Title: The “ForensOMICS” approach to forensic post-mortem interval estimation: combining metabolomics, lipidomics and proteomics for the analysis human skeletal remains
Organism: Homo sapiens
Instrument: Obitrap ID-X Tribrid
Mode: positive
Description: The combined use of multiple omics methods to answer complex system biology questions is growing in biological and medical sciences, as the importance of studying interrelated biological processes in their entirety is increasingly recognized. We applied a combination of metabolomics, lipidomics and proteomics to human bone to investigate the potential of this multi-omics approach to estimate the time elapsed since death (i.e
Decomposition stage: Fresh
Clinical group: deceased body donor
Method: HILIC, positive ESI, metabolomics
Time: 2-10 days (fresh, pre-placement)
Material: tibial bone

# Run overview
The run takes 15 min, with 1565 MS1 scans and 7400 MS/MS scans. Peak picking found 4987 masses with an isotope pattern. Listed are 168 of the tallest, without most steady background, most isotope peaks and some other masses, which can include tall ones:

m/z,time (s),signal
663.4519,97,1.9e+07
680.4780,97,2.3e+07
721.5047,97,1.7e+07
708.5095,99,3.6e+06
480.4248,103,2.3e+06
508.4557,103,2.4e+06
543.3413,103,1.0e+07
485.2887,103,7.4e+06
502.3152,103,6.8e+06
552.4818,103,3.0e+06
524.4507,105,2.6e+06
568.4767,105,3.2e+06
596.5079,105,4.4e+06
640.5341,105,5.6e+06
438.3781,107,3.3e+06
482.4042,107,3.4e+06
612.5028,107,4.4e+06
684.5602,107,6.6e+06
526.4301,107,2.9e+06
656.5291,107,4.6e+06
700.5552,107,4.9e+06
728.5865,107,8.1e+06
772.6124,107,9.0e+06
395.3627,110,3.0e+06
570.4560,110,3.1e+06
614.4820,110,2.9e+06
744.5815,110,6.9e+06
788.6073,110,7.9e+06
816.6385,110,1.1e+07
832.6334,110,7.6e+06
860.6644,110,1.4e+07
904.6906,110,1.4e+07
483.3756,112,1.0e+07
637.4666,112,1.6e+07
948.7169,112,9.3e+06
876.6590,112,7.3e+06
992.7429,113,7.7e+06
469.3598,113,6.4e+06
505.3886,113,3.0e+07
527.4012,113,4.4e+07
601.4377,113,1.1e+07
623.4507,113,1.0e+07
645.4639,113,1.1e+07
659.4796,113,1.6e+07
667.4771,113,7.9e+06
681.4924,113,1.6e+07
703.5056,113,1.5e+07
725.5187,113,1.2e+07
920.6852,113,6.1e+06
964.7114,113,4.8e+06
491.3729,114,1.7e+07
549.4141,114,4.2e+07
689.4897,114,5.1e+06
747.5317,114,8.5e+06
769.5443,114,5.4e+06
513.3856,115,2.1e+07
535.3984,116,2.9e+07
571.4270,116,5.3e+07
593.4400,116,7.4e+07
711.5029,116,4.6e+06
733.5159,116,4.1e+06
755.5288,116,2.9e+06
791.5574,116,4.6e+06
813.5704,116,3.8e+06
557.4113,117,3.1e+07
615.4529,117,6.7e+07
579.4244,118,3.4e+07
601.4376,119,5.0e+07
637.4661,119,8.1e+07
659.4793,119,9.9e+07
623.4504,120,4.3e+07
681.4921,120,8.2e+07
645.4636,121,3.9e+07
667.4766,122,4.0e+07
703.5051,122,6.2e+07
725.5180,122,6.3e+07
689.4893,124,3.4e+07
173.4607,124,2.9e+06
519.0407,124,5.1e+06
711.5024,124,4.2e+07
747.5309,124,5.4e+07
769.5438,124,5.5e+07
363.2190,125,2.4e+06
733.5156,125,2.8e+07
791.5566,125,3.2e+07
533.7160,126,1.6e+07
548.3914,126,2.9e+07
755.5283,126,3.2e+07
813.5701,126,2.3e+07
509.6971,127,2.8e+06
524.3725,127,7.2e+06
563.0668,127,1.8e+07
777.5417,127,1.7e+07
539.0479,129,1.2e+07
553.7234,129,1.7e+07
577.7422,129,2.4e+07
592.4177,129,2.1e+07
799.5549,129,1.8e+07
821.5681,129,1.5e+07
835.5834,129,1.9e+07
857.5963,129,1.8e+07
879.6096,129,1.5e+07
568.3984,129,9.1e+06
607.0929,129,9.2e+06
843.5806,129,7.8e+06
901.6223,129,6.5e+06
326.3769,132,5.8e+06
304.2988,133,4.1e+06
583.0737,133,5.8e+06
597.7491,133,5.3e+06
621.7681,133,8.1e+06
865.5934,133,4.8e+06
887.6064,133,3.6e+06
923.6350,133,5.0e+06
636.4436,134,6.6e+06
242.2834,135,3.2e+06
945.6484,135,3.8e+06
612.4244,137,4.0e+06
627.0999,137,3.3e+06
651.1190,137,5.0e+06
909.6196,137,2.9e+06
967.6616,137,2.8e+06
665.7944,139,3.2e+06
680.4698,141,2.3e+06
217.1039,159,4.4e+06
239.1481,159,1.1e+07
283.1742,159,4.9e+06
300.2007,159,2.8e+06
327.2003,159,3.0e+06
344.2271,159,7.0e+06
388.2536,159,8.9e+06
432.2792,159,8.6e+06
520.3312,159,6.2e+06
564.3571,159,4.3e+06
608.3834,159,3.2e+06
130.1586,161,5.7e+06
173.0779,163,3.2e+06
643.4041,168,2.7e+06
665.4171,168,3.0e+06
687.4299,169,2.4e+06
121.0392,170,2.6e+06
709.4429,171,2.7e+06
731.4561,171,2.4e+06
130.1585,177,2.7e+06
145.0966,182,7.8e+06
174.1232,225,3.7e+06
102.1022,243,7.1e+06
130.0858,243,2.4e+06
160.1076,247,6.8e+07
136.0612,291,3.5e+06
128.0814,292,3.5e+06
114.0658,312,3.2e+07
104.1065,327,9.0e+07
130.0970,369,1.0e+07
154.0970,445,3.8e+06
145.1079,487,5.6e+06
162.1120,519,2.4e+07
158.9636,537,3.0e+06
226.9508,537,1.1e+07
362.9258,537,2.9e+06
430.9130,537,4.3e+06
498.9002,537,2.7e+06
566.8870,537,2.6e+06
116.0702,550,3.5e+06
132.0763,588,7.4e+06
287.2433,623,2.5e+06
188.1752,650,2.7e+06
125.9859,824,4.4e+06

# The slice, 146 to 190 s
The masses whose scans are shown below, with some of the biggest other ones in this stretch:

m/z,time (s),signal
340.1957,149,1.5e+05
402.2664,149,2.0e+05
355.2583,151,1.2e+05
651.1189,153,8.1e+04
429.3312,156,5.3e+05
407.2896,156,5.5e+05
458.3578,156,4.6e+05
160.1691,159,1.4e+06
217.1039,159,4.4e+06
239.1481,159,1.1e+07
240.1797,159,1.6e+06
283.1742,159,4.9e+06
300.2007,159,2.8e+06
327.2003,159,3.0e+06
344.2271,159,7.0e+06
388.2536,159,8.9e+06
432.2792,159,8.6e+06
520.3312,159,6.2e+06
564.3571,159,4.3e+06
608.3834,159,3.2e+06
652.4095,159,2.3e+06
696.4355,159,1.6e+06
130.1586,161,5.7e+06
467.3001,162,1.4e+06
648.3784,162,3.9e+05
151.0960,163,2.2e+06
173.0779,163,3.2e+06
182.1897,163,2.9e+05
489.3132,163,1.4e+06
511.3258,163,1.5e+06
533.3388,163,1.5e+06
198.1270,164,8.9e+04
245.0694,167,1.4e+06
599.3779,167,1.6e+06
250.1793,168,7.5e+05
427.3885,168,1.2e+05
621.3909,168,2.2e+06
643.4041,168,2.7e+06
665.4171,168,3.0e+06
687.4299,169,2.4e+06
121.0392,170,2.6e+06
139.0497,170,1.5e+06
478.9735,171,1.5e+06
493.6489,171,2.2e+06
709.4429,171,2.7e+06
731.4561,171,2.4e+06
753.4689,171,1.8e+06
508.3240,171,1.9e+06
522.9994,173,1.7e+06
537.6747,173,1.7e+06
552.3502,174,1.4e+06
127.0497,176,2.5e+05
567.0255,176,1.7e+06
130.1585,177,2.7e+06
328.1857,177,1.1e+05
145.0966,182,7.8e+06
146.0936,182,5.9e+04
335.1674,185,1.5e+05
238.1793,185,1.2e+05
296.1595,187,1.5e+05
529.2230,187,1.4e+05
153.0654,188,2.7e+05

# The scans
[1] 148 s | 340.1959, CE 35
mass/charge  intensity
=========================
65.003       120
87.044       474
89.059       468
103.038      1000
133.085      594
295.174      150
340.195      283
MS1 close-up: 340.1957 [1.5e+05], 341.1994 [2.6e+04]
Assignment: Fragment formulas: 133.085 C6H13O3+, 103.038 C4H7O3+, 89.059 C4H9O2+, 87.044 C4H7O2+. Ion formula C14H30NO8+; adduct and structure open.
Candidates for C14H26O8 [M+NH4]+, with the chance of each:
- 1,4,7,10,13,16,19-heptaoxacyclohenicosan-2-one, O=C1COCCOCCOCCOCCOCCOCCO1: 0.13
- C=COCCOCCOCCOCCOCCOCC(=O)O: 0.05
- CC(C)(C)OC(=O)COCCOCCOCCOCC(=O)O: 0.03
- none of these: 0.79

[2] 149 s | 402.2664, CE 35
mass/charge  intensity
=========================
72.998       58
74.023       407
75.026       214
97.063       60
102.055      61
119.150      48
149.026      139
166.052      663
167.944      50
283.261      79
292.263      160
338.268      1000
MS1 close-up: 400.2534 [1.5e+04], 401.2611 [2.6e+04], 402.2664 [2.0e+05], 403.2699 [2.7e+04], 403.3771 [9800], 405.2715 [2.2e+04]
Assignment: Assigned product ions: 338.268 C20H36NO3+, 166.052 C5H12NO3S+. Ion C21H40NO4S+, likely [M+H]+ of C21H39NO4S; structure open. Class: Carboxylic acids and derivatives.

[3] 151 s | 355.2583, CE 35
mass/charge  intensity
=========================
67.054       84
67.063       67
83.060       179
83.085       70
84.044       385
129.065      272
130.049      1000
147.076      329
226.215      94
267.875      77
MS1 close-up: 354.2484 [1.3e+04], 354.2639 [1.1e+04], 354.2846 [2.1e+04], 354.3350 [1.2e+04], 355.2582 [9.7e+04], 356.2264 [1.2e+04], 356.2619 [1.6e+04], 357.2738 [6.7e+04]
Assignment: Assigned ions: 226.215 C14H28NO+, 147.076 C5H11N2O3+, 130.049 C5H8NO3+, 129.065 C5H9N2O2+, 84.044 C4H6NO+, 83.060 C4H7N2+. Ion C19H35N2O4+, likely [M+H]+ of C19H34N2O4; structure open.

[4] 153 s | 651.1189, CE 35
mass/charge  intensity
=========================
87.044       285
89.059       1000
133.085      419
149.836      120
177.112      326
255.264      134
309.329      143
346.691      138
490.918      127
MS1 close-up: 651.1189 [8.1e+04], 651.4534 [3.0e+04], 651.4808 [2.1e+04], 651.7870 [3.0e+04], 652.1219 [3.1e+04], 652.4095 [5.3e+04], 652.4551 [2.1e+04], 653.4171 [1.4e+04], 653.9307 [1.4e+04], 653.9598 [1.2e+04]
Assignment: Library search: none. Tentative formulas, best first: C28H27O18+ 0.28.

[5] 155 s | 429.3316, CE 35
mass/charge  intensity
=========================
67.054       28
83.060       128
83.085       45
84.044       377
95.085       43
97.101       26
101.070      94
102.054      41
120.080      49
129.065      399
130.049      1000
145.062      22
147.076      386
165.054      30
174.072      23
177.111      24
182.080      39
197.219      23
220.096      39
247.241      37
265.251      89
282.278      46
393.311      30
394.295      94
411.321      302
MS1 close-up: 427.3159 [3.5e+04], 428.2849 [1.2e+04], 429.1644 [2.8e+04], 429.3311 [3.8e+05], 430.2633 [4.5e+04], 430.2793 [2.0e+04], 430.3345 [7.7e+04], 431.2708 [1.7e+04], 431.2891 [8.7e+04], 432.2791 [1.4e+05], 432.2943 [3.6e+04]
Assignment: Fragment formulas: 411.321 C23H43N2O4+, 147.076 C5H11N2O3+, 130.049 C5H8NO3+, 129.065 C5H9N2O2+, 84.044 C4H6NO+, 83.060 C4H7N2+. Ion C23H45N2O5+, likely [M+H]+ of C23H44N2O5; structure open.

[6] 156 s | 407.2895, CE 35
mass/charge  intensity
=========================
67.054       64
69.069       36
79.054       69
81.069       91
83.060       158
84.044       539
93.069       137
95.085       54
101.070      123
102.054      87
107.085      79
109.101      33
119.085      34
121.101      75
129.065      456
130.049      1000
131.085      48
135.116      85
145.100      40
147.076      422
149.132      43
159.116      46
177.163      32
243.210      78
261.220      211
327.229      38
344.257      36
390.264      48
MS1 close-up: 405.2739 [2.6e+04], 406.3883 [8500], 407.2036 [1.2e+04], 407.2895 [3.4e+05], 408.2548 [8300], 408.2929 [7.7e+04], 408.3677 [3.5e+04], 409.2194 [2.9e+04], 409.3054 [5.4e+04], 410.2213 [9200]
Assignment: Assigned product ions: 130.049 C5H8NO3+, 129.065 C5H9N2O2+, 84.044 C4H6NO+. FA 18:3 amide of glutamine, C23H38N2O4, [M+H]+ (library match). (N-acyl amide)

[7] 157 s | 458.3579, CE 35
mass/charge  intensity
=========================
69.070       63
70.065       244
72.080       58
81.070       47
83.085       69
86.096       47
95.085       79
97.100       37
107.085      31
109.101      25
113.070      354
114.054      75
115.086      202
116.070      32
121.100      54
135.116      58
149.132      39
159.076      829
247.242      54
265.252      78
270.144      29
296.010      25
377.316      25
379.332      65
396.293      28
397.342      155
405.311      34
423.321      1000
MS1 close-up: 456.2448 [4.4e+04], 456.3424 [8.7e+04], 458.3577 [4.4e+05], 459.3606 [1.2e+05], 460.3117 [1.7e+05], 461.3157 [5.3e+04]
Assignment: Peaks explained: 423.321 C24H43N2O4+, 397.342 C23H45N2O3+, 159.076 C6H11N2O3+, 115.086 C5H11N2O+, 113.070 C5H9N2O+, 70.065 C4H8N+. Level 3: related to the [M+H]+ ion of 3-hydroxyhexadecanoyl citrulline, CCCCCCCCCCCCCC(O)CC(=O)NC(CCCNC(N)=O)C(=O)O, with +C2H4 (+28.0313 Da). That gives C24H47N3O5 ([M+H]+). Probably C2H4 more (chain two carbons longer, or two methyls); the site is not known. The formula is firmer than the structure.

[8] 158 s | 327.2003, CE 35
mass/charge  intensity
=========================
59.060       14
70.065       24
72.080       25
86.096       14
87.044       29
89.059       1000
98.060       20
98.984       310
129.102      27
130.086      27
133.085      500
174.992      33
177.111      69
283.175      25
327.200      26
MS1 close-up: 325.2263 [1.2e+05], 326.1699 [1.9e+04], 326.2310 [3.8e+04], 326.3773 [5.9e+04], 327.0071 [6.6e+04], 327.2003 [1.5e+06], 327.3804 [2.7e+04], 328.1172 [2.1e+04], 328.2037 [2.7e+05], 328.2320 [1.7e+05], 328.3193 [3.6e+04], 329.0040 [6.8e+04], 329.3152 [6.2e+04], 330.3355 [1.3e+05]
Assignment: Peaks explained: 177.111 C8H17O4+, 133.085 C6H13O3+, 89.059 C4H9O2+. Best structure, with high confidence: heptaethylene glycol, OCCOCCOCCOCCOCCOCCOCCO (C14H30O8, [M+H]+). Class: Organooxygen compounds.
Candidates for C14H30O8 [M+H]+, with the chance of each:
- heptaethylene glycol, OCCOCCOCCOCCOCCOCCOCCO: 0.94
- none of these: 0.06

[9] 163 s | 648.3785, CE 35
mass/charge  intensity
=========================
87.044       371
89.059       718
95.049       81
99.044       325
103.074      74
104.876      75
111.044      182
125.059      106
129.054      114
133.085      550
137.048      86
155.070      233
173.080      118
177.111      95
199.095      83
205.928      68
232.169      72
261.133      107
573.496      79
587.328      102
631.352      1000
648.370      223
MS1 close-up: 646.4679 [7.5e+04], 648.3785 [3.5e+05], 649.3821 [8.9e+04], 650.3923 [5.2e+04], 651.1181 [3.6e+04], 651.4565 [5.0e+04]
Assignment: Ion C28H58NO15+, likely [M+NH4]+ of C28H54O15; structure open.
Candidates for C28H54O15 [M+NH4]+, with the chance of each:
- OCCOCCOCCOCCOCCOCCOC1COC2C(OCCOCCOCCOCCOCCO)COC12 (in silico): 0.14
- none of these: 0.86

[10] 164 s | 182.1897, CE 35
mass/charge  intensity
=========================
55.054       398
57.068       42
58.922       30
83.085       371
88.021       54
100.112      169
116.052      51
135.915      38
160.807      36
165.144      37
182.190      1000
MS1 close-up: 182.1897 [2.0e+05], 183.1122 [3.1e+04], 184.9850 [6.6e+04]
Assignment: Fragment formulas: 83.085 C6H11+, 55.054 C4H7+. Ion formula C12H24N+; adduct and structure open. Class: Organonitrogen compounds.

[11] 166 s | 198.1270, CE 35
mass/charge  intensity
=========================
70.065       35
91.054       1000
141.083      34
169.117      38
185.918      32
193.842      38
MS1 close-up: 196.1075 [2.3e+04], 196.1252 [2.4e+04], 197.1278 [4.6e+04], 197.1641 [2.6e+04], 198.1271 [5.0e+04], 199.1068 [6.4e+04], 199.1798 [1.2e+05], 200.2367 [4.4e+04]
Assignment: Ion formula C14H16N+; adduct and structure open.

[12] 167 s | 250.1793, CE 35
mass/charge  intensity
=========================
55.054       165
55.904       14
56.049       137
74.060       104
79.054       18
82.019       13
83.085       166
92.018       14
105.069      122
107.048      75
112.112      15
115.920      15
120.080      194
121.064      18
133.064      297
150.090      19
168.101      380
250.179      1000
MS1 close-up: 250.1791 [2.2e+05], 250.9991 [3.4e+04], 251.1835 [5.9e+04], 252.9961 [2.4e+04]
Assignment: Fragment formulas: 168.101 C9H14NO2+, 133.064 C9H9O+, 120.080 C8H10N+, 83.085 C6H11+, 56.049 C3H6N+, 55.054 C4H7+. Ion C15H24NO2+, likely [M+H]+ of C15H23NO2; structure open. Class: Phenol ethers.
Candidates for C15H23NO2 [M+H]+, with the chance of each:
- 1-(cyclohexylamino)-3-phenoxypropan-2-ol, OC(CNC1CCCCC1)COc1ccccc1: 0.39
- none of these: 0.61

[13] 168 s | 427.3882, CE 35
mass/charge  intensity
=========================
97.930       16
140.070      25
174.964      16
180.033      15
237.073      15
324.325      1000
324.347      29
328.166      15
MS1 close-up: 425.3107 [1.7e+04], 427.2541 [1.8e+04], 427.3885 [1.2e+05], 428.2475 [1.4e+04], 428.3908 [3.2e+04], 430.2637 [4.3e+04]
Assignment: Ion formula C25H51N2O3+; adduct and structure open.
Candidates for C25H50N2O3 [M+H]+, with the chance of each:
- carboxymethyl-dimethyl-[3-(octadecanoylamino)propyl]azanium, CCCCCCCCCCCCCCCCCC(=O)NCCC[N+](C)(C)CC(=O)[O-]: 0.42
- CC(C)CCCCCCCCCCCCCCC(=O)NCCC[N+](C)(C)CC(=O)[O-]: 0.07
- none of these: 0.51

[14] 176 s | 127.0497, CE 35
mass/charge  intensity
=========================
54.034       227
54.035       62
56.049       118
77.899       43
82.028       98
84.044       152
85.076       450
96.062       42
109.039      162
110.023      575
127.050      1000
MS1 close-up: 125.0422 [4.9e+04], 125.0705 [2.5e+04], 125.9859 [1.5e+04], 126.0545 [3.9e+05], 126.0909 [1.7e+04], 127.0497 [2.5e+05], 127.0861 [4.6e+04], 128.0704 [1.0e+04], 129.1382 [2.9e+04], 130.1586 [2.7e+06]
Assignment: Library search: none. No formula scored well. Neutral losses: NH3 to 110.023, H2O to 109.039, HNCO to 84.044, CH3NO to 82.028.

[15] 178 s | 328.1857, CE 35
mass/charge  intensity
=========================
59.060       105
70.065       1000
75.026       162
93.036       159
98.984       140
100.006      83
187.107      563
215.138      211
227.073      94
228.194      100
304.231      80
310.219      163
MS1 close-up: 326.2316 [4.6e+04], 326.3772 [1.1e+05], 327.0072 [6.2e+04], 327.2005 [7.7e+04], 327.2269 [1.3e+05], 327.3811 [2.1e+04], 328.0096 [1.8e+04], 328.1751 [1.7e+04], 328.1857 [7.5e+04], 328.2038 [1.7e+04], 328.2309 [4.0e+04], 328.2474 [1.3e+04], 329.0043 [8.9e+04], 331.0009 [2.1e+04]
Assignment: Fragments: 228.194 C13H26NO2+, 215.138 C10H19N2O3+, 187.107 C8H15N2O3+, 70.065 C4H8N+, 59.060 C2H7N2+. Ion C15H26N3O5+, likely [M+H]+ of C15H25N3O5; structure open.

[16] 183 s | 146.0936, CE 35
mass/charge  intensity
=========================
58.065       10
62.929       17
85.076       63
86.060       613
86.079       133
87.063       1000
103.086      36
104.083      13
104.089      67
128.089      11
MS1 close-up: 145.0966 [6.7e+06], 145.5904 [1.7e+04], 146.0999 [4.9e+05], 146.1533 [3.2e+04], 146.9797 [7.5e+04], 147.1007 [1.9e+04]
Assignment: Tentative composition C8H13NNa+. Another ion of the same compound would help confirm this. Some main peaks are unassigned, so the spectrum may be mixed. The spectrum may be mixed.

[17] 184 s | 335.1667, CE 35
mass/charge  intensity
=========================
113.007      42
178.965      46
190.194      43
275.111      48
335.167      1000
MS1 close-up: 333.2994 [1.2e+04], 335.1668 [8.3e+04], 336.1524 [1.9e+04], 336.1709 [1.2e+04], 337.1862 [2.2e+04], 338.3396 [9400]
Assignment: Ion formula C14H24N4NaO4+; adduct and structure open. Class: Carboxylic acids and derivatives. Another ion of the same compound would help confirm this.

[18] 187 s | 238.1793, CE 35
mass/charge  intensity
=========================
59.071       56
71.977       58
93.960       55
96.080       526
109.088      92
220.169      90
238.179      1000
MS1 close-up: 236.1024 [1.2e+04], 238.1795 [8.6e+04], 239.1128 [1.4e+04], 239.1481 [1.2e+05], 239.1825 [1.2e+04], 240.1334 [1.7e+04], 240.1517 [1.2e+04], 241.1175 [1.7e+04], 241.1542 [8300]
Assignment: Peaks explained: 220.169 C14H22NO+, 96.080 C6H10N+. Ion formula C14H24NO2+; adduct and structure open.

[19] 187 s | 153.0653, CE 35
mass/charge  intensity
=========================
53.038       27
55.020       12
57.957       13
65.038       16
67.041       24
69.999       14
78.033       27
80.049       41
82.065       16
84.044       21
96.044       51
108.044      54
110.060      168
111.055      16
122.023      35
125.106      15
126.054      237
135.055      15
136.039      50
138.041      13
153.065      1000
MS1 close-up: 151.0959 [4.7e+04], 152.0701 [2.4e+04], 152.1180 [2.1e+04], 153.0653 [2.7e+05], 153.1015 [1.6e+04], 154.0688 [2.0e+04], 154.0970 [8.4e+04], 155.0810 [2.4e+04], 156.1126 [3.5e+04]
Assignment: Fragment formulas: 126.054 C6H8NO2+, 110.060 C6H8NO+, 108.044 C6H6NO+, 96.044 C5H6NO+. Best structure, with high confidence: N1-Methyl-2-pyridone-5-carboxamide, Cn1cc(C(N)=O)ccc1=O (C7H8N2O2, [M+H]+).
Candidates for C7H8N2O2 [M+H]+, with the chance of each:
- N1-Methyl-2-pyridone-5-carboxamide, Cn1cc(C(N)=O)ccc1=O: 0.91
- 1-methyl-4-oxopyridine-2-carboxamide, Cn1ccc(=O)cc1C(N)=O: 0.03
- none of these: 0.06

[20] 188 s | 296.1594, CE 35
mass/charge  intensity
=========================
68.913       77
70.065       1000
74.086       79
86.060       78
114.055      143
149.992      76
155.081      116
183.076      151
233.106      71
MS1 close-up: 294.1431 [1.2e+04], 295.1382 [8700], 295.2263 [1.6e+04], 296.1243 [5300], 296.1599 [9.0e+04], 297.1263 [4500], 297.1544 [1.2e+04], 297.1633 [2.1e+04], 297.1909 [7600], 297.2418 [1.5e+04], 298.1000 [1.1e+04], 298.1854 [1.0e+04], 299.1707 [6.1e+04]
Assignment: Ion formula C14H22N3O4+; adduct and structure open.

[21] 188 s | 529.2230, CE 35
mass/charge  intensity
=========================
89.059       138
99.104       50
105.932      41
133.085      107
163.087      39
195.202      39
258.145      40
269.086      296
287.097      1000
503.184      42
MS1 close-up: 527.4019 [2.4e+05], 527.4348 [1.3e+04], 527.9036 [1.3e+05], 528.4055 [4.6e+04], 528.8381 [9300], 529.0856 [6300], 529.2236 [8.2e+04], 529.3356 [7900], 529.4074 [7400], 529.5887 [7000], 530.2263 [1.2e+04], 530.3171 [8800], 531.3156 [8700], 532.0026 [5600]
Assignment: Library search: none. No formula scored well.

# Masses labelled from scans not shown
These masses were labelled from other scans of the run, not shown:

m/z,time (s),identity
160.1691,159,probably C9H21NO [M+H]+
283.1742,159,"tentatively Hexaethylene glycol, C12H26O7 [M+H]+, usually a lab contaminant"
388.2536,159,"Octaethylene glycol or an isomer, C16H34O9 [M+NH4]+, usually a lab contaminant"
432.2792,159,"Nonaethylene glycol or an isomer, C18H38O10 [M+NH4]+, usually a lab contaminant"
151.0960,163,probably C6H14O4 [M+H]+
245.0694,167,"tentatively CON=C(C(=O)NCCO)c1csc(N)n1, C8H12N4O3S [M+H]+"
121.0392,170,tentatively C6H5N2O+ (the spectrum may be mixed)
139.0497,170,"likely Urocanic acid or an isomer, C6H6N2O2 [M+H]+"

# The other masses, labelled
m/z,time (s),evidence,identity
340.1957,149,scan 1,C14H30NO8+
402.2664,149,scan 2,probably C21H39NO4S [M+H]+
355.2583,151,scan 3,probably C19H34N2O4 [M+H]+
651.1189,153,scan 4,unknown
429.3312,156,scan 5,probably C23H44N2O5 [M+H]+
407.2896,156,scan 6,"putatively FA 18:3 amide of glutamine, C23H38N2O4 [M+H]+"
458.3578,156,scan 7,probably C24H47N3O5 [M+H]+
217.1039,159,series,"probably a PEG-type polymer or detergent, in a series 44.026 Da apart in neutral mass"
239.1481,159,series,"probably a PEG-type polymer or detergent, in a series 44.026 Da apart in neutral mass"
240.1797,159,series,"probably a PEG-type polymer or detergent, in a series 44.026 Da apart in neutral mass"
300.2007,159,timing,"probably [M+NH4]+ of the molecule that gives 283.1742 (tentatively Hexaethylene glycol), usually a lab contaminant"
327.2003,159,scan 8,"heptaethylene glycol, C14H30O8 [M+H]+, usually a lab contaminant"
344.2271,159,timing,"probably [M+NH4]+ of the molecule that gives 327.2003 (heptaethylene glycol), usually a lab contaminant"
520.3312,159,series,"probably a PEG-type polymer or detergent, in a series 44.026 Da apart in neutral mass"
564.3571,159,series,"probably a PEG-type polymer or detergent, in a series 44.026 Da apart in neutral mass"
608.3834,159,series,"probably a PEG-type polymer or detergent, in a series 44.026 Da apart in neutral mass"
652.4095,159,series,"probably a PEG-type polymer or detergent, in a series 44.026 Da apart in neutral mass"
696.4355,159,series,"probably a PEG-type polymer or detergent, in a series 44.026 Da apart in neutral mass"
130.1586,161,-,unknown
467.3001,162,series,"probably a PEG-type polymer or detergent, in a series 44.026 Da apart in neutral mass"
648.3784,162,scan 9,"probably C28H54O15 [M+NH4]+, in a PEG-type series, so probably a contaminant"
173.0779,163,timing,probably [M+Na]+ of the molecule that gives 151.0960 (C6H14O4)
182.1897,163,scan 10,C12H24N+
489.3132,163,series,"probably a PEG-type polymer or detergent, in a series 44.026 Da apart in neutral mass"
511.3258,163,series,"probably a PEG-type polymer or detergent, in a series 44.026 Da apart in neutral mass"
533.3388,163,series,"probably a PEG-type polymer or detergent, in a series 44.026 Da apart in neutral mass"
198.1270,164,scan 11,C14H16N+
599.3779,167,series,"probably a PEG-type polymer or detergent, in a series 44.026 Da apart in neutral mass"
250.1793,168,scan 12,probably C15H23NO2 [M+H]+
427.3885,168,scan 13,C25H51N2O3+
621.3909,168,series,"probably a PEG-type polymer or detergent, in a series 44.026 Da apart in neutral mass"
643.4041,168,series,"probably a PEG-type polymer or detergent, in a series 44.026 Da apart in neutral mass"
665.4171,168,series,"probably a PEG-type polymer or detergent, in a series 44.026 Da apart in neutral mass"
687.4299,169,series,"probably a PEG-type polymer or detergent, in a series 44.026 Da apart in neutral mass"
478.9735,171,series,"probably a PEG-type polymer or detergent, in a series 44.026 Da apart in neutral mass"
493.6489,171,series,"probably a PEG-type polymer or detergent, in a series 44.026 Da apart in neutral mass"
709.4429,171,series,"probably a PEG-type polymer or detergent, in a series 44.026 Da apart in neutral mass"
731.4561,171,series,"probably a PEG-type polymer or detergent, in a series 44.026 Da apart in neutral mass"
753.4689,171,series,"probably a PEG-type polymer or detergent, in a series 44.026 Da apart in neutral mass"
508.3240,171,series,"probably a PEG-type polymer or detergent, in a series 44.026 Da apart in neutral mass"
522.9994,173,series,"probably a PEG-type polymer or detergent, in a series 44.026 Da apart in neutral mass"
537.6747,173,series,"probably a PEG-type polymer or detergent, in a series 44.026 Da apart in neutral mass"
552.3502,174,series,"probably a PEG-type polymer or detergent, in a series 44.026 Da apart in neutral mass"
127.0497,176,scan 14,unknown
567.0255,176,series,"probably a PEG-type polymer or detergent, in a series 44.026 Da apart in neutral mass"
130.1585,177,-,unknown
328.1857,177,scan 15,probably C15H25N3O5 [M+H]+
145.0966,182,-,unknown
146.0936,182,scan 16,tentatively C8H13NNa+ (the spectrum may be mixed)
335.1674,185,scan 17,probably C14H24N4NaO4+
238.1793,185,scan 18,C14H24NO2+
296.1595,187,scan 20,C14H22N3O4+
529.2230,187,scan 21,unknown
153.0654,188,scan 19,"N1-Methyl-2-pyridone-5-carboxamide, C7H8N2O2 [M+H]+"

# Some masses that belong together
- At 159 s, 2 masses probably come from one molecule, heptaethylene glycol (C14H30O8), usually a lab contaminant: 327.2003 [M+H]+ and 344.2271 [M+NH4]+.
- At 159 s, 2 masses probably come from one molecule, tentatively Hexaethylene glycol (C12H26O7), usually a lab contaminant: 283.1742 [M+H]+ and 300.2007 [M+NH4]+.
- At 163 s, 2 masses probably come from one molecule, C6H14O4: 151.0960 [M+H]+ and 173.0779 [M+Na]+.